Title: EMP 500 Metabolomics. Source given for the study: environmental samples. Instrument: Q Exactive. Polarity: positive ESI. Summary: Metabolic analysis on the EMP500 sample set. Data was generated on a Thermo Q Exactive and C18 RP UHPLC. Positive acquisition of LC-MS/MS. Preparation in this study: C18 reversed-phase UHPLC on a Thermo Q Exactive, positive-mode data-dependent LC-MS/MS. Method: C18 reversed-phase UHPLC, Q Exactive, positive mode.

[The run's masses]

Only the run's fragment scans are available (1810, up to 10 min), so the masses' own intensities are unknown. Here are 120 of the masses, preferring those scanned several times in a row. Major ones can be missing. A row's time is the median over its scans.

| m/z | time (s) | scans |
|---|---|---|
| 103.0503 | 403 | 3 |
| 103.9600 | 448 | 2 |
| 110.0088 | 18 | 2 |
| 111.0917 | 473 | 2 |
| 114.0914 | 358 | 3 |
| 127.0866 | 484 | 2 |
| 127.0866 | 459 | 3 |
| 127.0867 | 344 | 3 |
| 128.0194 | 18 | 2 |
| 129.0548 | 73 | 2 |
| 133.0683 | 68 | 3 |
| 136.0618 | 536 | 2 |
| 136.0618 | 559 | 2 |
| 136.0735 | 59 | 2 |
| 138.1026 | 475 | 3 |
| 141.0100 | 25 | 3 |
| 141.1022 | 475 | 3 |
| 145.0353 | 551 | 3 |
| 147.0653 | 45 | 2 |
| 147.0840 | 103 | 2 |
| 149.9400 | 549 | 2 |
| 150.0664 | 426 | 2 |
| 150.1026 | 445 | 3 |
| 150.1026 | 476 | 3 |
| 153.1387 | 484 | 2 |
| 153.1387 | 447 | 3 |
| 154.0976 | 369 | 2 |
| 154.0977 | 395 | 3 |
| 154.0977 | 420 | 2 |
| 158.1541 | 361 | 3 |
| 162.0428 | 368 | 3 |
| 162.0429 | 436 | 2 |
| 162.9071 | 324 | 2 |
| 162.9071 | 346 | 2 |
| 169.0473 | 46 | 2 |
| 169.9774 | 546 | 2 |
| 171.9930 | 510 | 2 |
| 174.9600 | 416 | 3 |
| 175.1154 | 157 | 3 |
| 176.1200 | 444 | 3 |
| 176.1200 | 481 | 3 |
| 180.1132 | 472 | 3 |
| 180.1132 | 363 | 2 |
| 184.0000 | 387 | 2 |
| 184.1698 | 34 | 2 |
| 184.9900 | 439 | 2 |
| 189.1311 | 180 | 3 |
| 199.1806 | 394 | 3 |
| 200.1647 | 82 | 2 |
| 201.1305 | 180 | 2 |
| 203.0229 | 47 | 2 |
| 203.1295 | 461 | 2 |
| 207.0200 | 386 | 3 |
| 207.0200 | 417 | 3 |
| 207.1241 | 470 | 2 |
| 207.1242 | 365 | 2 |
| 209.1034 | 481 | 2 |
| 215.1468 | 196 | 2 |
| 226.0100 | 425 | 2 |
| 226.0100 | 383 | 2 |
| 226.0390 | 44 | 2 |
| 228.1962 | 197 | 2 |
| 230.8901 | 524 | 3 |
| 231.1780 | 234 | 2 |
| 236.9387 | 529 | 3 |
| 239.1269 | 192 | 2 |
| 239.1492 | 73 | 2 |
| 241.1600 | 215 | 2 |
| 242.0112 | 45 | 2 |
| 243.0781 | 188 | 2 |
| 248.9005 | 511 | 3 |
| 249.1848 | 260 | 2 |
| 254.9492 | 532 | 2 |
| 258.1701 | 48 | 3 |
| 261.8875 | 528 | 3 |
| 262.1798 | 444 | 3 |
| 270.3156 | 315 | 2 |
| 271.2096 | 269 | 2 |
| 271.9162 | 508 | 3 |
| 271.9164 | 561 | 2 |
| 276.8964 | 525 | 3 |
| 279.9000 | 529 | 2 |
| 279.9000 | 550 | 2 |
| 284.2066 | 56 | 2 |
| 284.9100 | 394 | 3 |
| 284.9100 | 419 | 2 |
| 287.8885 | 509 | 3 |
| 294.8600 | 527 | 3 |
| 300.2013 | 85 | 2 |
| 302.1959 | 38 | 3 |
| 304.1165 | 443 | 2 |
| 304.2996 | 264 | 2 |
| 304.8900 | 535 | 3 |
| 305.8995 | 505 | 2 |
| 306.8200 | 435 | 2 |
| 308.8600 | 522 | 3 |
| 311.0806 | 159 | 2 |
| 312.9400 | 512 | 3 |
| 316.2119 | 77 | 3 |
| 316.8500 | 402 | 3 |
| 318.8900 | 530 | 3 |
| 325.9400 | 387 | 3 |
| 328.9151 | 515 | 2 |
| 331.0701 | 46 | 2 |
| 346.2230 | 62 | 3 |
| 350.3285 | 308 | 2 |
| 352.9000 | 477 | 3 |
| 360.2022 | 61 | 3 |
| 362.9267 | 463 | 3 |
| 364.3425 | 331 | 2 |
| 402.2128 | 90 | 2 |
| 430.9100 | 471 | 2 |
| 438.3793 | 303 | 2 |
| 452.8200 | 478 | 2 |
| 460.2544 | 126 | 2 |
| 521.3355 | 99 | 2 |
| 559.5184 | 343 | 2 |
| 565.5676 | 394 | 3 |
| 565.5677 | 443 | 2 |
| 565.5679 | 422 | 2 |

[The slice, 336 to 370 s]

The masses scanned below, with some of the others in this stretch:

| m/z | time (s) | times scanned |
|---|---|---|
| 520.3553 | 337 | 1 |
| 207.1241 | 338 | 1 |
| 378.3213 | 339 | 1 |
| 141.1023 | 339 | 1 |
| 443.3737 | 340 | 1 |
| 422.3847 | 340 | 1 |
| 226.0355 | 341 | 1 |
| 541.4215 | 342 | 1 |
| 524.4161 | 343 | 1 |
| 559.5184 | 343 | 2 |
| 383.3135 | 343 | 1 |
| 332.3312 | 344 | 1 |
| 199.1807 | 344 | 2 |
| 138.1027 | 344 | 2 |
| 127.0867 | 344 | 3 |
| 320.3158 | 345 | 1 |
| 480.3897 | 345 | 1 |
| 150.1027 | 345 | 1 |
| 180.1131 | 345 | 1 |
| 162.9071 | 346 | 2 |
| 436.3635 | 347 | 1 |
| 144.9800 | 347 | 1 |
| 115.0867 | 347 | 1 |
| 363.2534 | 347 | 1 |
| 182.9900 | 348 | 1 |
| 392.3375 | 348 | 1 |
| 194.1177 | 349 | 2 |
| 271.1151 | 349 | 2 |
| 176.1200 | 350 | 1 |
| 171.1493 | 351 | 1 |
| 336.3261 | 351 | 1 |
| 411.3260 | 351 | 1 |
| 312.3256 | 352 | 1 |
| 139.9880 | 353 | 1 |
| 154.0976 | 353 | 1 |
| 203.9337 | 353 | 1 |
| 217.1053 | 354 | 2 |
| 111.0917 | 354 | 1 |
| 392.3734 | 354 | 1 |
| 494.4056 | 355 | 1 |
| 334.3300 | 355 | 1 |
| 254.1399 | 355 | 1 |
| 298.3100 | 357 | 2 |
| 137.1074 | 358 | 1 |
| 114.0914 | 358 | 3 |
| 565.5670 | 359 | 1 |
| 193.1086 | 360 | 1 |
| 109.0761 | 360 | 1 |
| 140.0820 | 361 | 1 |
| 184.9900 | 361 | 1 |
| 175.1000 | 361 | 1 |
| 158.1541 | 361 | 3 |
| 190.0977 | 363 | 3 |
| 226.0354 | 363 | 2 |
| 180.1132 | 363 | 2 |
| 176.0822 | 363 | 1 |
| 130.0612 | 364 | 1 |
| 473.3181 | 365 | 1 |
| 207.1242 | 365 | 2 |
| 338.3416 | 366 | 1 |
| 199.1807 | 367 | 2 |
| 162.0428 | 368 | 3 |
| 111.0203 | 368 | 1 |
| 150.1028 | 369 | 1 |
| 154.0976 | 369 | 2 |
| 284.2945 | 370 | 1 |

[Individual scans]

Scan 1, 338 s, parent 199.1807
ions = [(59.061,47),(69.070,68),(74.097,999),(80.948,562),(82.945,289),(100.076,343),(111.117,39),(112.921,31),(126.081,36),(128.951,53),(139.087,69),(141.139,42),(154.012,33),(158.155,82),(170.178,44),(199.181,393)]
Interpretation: Ion C11H23N2O+, likely [M+H]+ of C11H22N2O; structure open.
Chance of each structure for C11H22N2O [M+H]+:
  3-cyclohexyl-1,1-diethylurea, CCN(CC)C(=O)NC1CCCCC1, p=34%
  other, p=66%
Assigned peaks:
  59.061 = C2H7N2+
  69.070 = C5H9+
  74.097 = C4H12N+
  100.076 = C5H10NO+ (loss of C6H13N)
  141.139 = C8H17N2+ (loss of C3H6O)
  158.155 = C9H20NO+ (loss of C2H3N)
  199.181 = C11H23N2O+ precursor

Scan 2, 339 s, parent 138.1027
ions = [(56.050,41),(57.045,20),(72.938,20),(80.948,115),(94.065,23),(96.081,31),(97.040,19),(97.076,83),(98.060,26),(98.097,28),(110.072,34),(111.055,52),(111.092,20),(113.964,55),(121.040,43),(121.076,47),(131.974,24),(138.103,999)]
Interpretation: Best ion formula, uncertain: C7H12N3+.

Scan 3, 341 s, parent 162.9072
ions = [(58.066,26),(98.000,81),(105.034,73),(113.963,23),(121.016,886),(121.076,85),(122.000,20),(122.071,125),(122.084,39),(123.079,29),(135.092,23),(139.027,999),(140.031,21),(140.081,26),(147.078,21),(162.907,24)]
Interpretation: No confident formula. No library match.

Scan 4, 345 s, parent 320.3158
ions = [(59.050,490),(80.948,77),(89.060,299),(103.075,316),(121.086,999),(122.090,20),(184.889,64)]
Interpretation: Likely 1-[2-(2-methoxyethoxy)ethoxy]tridecane, CCCCCCCCCCCCCOCCOCCOC or a close isomer (C18H38O3, [M+NH4]+). Class: Organooxygen compounds.
Assigned peaks:
  59.050 = C3H7O+
  103.075 = C5H11O2+
  121.086 = C5H13O3+

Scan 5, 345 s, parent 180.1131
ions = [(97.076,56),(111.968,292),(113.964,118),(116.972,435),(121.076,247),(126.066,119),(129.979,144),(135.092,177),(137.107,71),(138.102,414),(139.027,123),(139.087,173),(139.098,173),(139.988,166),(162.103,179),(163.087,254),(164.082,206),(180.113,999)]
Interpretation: Best ion formula, uncertain: C9H14N3O+. A better scan would help confirm this.
Assigned peaks:
  97.076 = C5H9N2+ (loss of C4H5NO)
  121.076 = C7H9N2+ (loss of C2H5NO)
  126.066 = C5H8N3O+ (loss of C4H6)
  135.092 = C8H11N2+ (loss of CH3NO)
  137.107 = C8H13N2+ (loss of HNCO)
  138.102 = C7H12N3+ (loss of C2H2O)
  139.087 = C7H11N2O+ (loss of C2H3N)
  162.103 = C9H12N3+ (loss of H2O)
  163.087 = C9H11N2O+ (loss of NH3)
  164.082 = C8H10N3O+ (loss of CH4)
  180.113 = C9H14N3O+ precursor

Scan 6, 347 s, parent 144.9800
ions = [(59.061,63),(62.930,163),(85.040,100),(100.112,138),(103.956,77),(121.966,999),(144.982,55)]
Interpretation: Likely inorganic or metal-containing ion. A better scan would help confirm this.

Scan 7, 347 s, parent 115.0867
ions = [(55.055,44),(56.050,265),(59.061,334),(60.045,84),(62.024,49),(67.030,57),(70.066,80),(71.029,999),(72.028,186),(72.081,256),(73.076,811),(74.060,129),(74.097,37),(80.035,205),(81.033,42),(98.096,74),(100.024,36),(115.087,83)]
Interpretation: Ion C5H11N2O+, likely [M+H]+ of C5H10N2O; structure open.
Chance of each structure for C5H10N2O [M+H]+:
  N-(1-aminopropylidene)acetamide, CCC(N)=NC(C)=O, p=6%
  N-ethanimidoyl-N-methylacetamide, CC(=N)N(C)C(C)=O, p=5%
  other, p=89%
Assigned peaks:
  55.055 = C4H7+ (loss of CH4N2O)
  56.050 = C3H6N+ (loss of C2H5NO)
  59.061 = C2H7N2+ (loss of C3H4O)
  60.045 = C2H6NO+ (loss of C3H5N)
  67.030 = C3H3N2+
  70.066 = C4H8N+ (loss of CH3NO)
  72.081 = C4H10N+ (loss of HNCO)
  73.076 = C3H9N2+ (loss of C2H2O)
  74.060 = C3H8NO+ (loss of C2H3N)
  115.087 = C5H11N2O+ precursor

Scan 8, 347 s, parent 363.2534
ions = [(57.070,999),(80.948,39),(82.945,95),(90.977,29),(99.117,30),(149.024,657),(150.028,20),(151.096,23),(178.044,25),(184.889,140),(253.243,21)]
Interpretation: Best ion formula, uncertain: C22H35O4+.
Chance of each structure for C22H34O4 [M+H]+:
  Diisoheptyl phthalate, CC(C)CCCCOC(=O)c1ccccc1C(=O)OCCCCC(C)C, p=24%
  Diheptyl phthalate, CCCCCCCOC(=O)c1ccccc1C(=O)OCCCCCCC, p=7%
  other, p=69%
Assigned peaks:
  57.070 = C4H9+
  149.024 = C8H5O3+

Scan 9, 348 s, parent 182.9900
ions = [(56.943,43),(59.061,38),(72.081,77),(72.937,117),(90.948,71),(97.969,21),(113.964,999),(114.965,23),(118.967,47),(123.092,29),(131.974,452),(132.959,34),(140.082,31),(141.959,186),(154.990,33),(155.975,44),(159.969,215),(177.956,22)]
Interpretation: Likely inorganic or metal-containing ion. A better scan would help confirm this.

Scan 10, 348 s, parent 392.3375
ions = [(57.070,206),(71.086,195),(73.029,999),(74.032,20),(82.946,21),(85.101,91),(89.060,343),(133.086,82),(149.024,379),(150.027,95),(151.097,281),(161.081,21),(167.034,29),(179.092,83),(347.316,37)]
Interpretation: Ion C21H46NO5+, likely [M+NH4]+ of C21H42O5; structure open.
Chance of each structure for C21H42O5 [M+NH4]+:
  CCCCCCCCCCCCCCOCCOCCOCCOC=O (in silico), p=19%
  other, p=81%
Assigned peaks:
  57.070 = C4H9+
  71.086 = C5H11+
  73.029 = C3H5O2+
  85.101 = C6H13+
  151.097 = C6H15O4+
  179.092 = C7H15O5+

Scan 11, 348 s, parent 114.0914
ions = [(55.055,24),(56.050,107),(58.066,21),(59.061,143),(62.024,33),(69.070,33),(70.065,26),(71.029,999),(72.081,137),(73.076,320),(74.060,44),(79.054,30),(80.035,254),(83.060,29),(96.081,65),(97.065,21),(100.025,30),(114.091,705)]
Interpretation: Best ion formula, uncertain: C6H12NO+. Much of the strong signal is not assigned to this ion.

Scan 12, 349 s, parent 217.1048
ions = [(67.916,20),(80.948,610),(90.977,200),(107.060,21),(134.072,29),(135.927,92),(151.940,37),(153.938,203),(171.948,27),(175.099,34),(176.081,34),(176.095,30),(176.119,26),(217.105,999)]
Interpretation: Likely inorganic or metal-containing ion.

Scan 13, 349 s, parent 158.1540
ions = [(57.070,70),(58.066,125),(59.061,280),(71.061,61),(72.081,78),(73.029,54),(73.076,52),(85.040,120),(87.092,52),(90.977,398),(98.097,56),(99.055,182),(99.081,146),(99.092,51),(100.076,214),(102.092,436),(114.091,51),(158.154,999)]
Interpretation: Composition C9H20NO+; not identified further.

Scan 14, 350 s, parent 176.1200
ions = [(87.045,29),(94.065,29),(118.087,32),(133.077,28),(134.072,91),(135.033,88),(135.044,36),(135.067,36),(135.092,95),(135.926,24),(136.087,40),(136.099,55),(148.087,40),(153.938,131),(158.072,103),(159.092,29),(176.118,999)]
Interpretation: Best ion formula, uncertain: C10H14N3+.

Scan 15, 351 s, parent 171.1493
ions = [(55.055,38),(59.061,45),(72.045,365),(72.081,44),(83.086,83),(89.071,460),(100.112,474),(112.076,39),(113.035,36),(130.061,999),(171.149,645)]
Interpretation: Ion C9H19N2O+, likely [M+H]+ of C9H18N2O; structure open.
Chance of each structure for C9H18N2O [M+H]+:
  3-amino-N-cyclohexylpropanamide, NCCC(=O)NC1CCCCC1, p=21%
  3-amino-N-(1-methylcyclopentyl)propanamide, CC1(NC(=O)CCN)CCCC1, p=5%
  2-amino-N-cyclohexylpropanamide, CC(N)C(=O)NC1CCCCC1, p=3%
  3-Cyclohexyl-1,1-dimethylurea, CN(C)C(=O)NC1CCCCC1, p=3%
  other, p=68%
Assigned peaks:
  59.061 = C2H7N2+
  72.045 = C3H6NO+ (loss of C6H13N)
  72.081 = C4H10N+ (loss of C5H9NO)
  83.086 = C6H11+ (loss of C3H8N2O)
  89.071 = C3H9N2O+ (loss of C6H10)
  100.112 = C6H14N+ (loss of C3H5NO)
  171.149 = C9H19N2O+ precursor

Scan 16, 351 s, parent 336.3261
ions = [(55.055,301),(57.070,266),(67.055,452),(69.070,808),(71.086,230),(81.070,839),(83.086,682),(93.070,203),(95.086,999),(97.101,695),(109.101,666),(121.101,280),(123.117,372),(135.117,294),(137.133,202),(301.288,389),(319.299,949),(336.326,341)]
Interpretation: A weak lead: FA 22:2 amide, C22H41NO, [M+H]+.
Assigned peaks:
  55.055 = C4H7+
  57.070 = C4H9+
  67.055 = C5H7+
  69.070 = C5H9+
  71.086 = C5H11+
  81.070 = C6H9+
  83.086 = C6H11+
  93.070 = C7H9+
  95.086 = C7H11+
  97.101 = C7H13+
  109.101 = C8H13+
  121.101 = C9H13+
  123.117 = C9H15+
  135.117 = C10H15+
  137.133 = C10H17+
  319.299 = C22H39O+ (loss of NH3)
  336.326 = C22H42NO+ precursor

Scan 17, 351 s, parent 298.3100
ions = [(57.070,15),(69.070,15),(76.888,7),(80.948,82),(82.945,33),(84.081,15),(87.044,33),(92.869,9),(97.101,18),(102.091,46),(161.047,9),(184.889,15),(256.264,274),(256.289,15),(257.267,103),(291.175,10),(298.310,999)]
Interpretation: Best ion formula, uncertain: C19H40NO+. A better scan would help confirm this.
Chance of each structure for C19H39NO [M+H]+:
  Tridemorph, CCCCCCCCCCCCCN1CC(C)OC(C)C1, p=24%
  N-octadecylformamide, CCCCCCCCCCCCCCCCCCNC=O, p=4%
  nonadecanamide, CCCCCCCCCCCCCCCCCCC(N)=O, p=3%
  other, p=69%
Assigned peaks:
  57.070 = C4H9+
  69.070 = C5H9+
  84.081 = C5H10N+
  97.101 = C7H13+
  102.091 = C5H12NO+
  256.264 = C16H34NO+ (loss of C3H6)
  298.310 = C19H40NO+ precursor

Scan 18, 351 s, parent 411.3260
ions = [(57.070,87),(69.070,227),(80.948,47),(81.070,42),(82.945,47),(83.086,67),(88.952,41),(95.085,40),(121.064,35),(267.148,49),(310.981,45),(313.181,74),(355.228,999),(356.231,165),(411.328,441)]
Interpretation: Composition C28H43O2+; not identified further. A better scan would help confirm this. Much of the strong signal is not assigned to this ion.

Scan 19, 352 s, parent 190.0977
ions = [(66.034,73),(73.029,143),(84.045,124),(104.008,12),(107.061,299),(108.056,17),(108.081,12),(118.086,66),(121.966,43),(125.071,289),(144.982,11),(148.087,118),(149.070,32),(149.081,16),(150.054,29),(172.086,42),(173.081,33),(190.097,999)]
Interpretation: Ion C10H12N3O+, likely [M+H]+ of C10H11N3O; structure open.
Chance of each structure for C10H11N3O [M+H]+:
  Cc1cc(C)n2c(=O)cc(C)nc2n1 (in silico), p=12%
  other, p=88%
Assigned peaks:
  66.034 = C4H4N+
  84.045 = C4H6NO+
  107.061 = C6H7N2+ (loss of C4H5NO)
  108.056 = C5H6N3+ (loss of C5H6O)
  125.071 = C6H9N2O+ (loss of C4H3N)
  148.087 = C8H10N3+ (loss of C2H2O)
  149.070 = C8H9N2O+ (loss of C2H3N)
  190.097 = C10H12N3O+ precursor

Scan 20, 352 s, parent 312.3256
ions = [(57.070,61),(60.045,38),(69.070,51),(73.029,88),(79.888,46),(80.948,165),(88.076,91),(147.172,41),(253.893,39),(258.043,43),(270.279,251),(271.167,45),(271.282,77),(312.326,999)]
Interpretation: Ion C20H42NO+, likely [M+H]+ of C20H41NO; structure open.

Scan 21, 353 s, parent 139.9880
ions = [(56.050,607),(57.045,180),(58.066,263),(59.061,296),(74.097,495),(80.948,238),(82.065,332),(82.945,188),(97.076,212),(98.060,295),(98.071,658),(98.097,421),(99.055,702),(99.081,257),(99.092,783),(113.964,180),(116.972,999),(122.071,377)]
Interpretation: No confident formula. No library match.

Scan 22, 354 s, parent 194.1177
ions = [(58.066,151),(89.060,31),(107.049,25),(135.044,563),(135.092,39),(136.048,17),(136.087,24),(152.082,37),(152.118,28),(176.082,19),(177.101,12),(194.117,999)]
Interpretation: Ion C11H16NO2+, likely [M]+ of C11H16NO2; structure open.
Chance of each structure for C11H16NO2 [M]+:
  (4-carboxyphenyl)methyl-trimethylazanium, C[N+](C)(C)Cc1ccc(C(=O)O)cc1, p=57%
  (3-carboxyphenyl)methyl-trimethylazanium, C[N+](C)(C)Cc1cccc(C(=O)O)c1, p=6%
  other, p=37%
Assigned peaks:
  58.066 = C3H8N+
  107.049 = C7H7O+ (loss of C4H9NO)
  135.044 = C8H7O2+ (loss of C3H9N)
  194.117 = C11H16NO2+ precursor

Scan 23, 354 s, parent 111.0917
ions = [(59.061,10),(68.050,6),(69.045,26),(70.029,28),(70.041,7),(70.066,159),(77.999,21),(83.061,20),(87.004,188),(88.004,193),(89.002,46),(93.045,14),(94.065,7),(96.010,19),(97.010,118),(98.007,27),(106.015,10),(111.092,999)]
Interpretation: Composition C6H11N2+; not identified further. A better scan would help confirm this.

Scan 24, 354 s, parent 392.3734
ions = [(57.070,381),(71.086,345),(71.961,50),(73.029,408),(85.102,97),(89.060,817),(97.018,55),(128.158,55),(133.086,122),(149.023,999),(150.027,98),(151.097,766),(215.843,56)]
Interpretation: Ion C22H50NO4+, likely [M+NH4]+ of C22H46O4; structure open.
Chance of each structure for C22H46O4 [M+NH4]+:
  2-[2-(2-hexadecoxyethoxy)ethoxy]ethanol, CCCCCCCCCCCCCCCCOCCOCCOCCO, p=32%
  2-[2-[2-(2-hexyldecoxy)ethoxy]ethoxy]ethanol, CCCCCCCCC(CCCCCC)COCCOCCOCCO, p=4%
  CC(C)CCCCCCCCCCCCCOCCOCCOCCO (in silico), p=3%
  other, p=61%
Assigned peaks:
  57.070 = C4H9+
  71.086 = C5H11+
  73.029 = C3H5O2+
  85.102 = C6H13+
  151.097 = C6H15O4+

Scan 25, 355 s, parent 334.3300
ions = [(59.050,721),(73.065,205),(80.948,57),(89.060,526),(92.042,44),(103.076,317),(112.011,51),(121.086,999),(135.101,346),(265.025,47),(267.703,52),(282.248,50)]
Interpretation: Ion C19H44NO3+, likely [M+NH4]+ of C19H40O3; structure open.
Chance of each structure for C19H40O3 [M+NH4]+:
  CCCCCCCCCCCCCCOCCOCCOC (in silico), p=21%
  other, p=79%
Assigned peaks:
  59.050 = C3H7O+
  73.065 = C4H9O+
  103.076 = C5H11O2+
  121.086 = C5H13O3+
  135.101 = C6H15O3+

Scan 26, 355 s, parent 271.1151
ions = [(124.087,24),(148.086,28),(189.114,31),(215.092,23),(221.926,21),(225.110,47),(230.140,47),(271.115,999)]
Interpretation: Likely inorganic or metal-containing ion. A better scan would help confirm this.

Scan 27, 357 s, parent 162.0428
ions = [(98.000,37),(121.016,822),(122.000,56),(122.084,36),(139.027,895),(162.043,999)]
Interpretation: Reads as calcium adduct ion (CaC2H10N4O2+).

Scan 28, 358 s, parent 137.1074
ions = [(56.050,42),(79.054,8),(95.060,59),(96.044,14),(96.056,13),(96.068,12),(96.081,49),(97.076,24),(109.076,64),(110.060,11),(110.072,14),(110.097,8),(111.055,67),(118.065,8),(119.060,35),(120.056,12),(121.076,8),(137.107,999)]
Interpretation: Composition C8H13N2+; not identified further.
Assigned peaks:
  56.050 = C3H6N+ (loss of C5H7N)
  79.054 = C6H7+ (loss of C2H6N2)
  95.060 = C5H7N2+ (loss of C3H6)
  96.081 = C6H10N+ (loss of C2H3N)
  97.076 = C5H9N2+ (loss of C3H4)
  109.076 = C6H9N2+ (loss of C2H4)
  110.097 = C7H12N+ (loss of HCN)
  121.076 = C7H9N2+ (loss of CH4)
  137.107 = C8H13N2+ precursor

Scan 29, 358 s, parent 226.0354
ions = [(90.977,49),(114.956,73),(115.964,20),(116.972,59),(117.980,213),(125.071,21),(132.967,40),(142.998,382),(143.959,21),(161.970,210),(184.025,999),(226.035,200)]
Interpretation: Likely inorganic or metal-containing ion. A better scan would help confirm this.

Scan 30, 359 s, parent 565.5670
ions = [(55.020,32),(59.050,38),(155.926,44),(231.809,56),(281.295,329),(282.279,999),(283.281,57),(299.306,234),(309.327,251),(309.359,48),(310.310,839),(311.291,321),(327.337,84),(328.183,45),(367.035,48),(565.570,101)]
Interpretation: Likely N-[2-(hexadecanoylamino)ethyl]octadecanamide, CCCCCCCCCCCCCCCCCC(=O)NCCNC(=O)CCCCCCCCCCCCCCC or a close isomer (C36H72N2O2, [M+H]+).
Assigned peaks:
  281.295 = C18H37N2+
  282.279 = C18H36NO+
  299.306 = C18H39N2O+
  309.327 = C20H41N2+
  310.310 = C20H40NO+
  327.337 = C20H43N2O+
  565.570 = C36H73N2O2+ precursor

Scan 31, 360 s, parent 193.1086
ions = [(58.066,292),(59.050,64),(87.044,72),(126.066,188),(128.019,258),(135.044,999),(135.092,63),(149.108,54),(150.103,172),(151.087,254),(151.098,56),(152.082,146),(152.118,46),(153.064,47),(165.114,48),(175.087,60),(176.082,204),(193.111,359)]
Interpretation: Best ion formula, uncertain: C9H13N4O+. Another ion of the same compound would help confirm this.

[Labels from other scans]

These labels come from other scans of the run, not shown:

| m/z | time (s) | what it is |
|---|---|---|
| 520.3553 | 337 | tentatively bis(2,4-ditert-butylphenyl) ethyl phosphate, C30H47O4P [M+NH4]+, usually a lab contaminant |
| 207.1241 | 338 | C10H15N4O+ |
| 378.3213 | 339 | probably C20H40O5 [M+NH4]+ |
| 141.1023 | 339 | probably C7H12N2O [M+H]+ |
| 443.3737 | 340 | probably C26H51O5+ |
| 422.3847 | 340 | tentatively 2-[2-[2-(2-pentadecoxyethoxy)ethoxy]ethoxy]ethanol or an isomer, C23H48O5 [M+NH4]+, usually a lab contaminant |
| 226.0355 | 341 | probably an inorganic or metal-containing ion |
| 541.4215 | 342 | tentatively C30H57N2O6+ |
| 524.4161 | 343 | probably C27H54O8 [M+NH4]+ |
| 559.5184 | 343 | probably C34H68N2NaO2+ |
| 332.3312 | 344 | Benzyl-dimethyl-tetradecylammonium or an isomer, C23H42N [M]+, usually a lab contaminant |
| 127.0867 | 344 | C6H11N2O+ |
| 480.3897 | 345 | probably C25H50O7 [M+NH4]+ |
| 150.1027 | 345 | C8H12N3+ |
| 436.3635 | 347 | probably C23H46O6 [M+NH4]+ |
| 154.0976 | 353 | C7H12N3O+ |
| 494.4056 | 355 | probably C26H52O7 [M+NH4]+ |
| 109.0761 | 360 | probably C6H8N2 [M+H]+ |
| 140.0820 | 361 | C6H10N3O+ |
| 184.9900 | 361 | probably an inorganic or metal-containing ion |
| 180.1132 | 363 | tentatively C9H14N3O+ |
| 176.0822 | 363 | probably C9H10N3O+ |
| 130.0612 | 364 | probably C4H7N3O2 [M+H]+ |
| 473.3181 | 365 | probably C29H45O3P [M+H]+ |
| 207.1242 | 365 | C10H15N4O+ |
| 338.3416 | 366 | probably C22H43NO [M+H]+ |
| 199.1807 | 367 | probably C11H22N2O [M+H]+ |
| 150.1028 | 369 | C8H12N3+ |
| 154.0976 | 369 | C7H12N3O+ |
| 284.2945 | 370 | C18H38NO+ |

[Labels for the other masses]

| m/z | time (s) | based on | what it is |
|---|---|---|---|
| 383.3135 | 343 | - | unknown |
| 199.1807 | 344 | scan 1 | probably C11H22N2O [M+H]+ |
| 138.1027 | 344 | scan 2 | tentatively C7H12N3+ |
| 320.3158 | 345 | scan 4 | likely 1-[2-(2-methoxyethoxy)ethoxy]tridecane or an isomer, C18H38O3 [M+NH4]+, though it lies in a PEG-type series |
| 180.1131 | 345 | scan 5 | tentatively C9H14N3O+ |
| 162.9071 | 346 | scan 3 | unknown |
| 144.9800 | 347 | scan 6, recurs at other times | probably an inorganic or metal-containing ion (perhaps background, or a peak's tail) |
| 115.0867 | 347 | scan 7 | probably C5H10N2O [M+H]+ |
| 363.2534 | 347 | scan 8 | tentatively C22H35O4+ |
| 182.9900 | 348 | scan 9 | probably an inorganic or metal-containing ion |
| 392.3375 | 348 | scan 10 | probably C21H42O5 [M+NH4]+ |
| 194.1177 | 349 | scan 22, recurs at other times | probably C11H16NO2 [M]+ (perhaps background, or a peak's tail) |
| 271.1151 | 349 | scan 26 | probably an inorganic or metal-containing ion |
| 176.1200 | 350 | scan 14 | tentatively C10H14N3+ |
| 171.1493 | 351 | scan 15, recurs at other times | probably C9H18N2O [M+H]+ (perhaps background, or a peak's tail) |
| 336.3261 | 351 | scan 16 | tentatively FA 22:2 amide, C22H41NO [M+H]+, usually a lab contaminant |
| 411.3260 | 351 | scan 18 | probably C28H43O2+ (the spectrum may be mixed) |
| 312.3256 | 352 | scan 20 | probably C20H41NO [M+H]+ |
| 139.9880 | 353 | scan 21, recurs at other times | unknown (perhaps background, or a peak's tail) |
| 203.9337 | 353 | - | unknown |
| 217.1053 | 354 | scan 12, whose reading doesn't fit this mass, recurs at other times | unknown (perhaps background, or a peak's tail) |
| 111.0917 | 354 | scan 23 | probably C6H11N2+ |
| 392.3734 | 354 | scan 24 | probably C22H46O4 [M+NH4]+ |
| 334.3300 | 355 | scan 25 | probably C19H40O3 [M+NH4]+ |
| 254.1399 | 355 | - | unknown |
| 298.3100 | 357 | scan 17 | tentatively C19H40NO+ |
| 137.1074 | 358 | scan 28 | C8H13N2+ |
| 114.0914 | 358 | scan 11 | tentatively C6H12NO+ (the spectrum may be mixed) |
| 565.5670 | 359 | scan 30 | likely N-[2-(hexadecanoylamino)ethyl]octadecanamide or an isomer, C36H72N2O2 [M+H]+, usually a lab contaminant |
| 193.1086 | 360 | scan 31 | tentatively C9H13N4O+ |
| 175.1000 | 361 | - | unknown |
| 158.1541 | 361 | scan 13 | probably C9H20NO+ |
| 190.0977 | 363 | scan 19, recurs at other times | probably C10H11N3O [M+H]+ (perhaps background, or a peak's tail) |
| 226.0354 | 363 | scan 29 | probably an inorganic or metal-containing ion |
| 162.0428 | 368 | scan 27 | probably a calcium adduct ion |
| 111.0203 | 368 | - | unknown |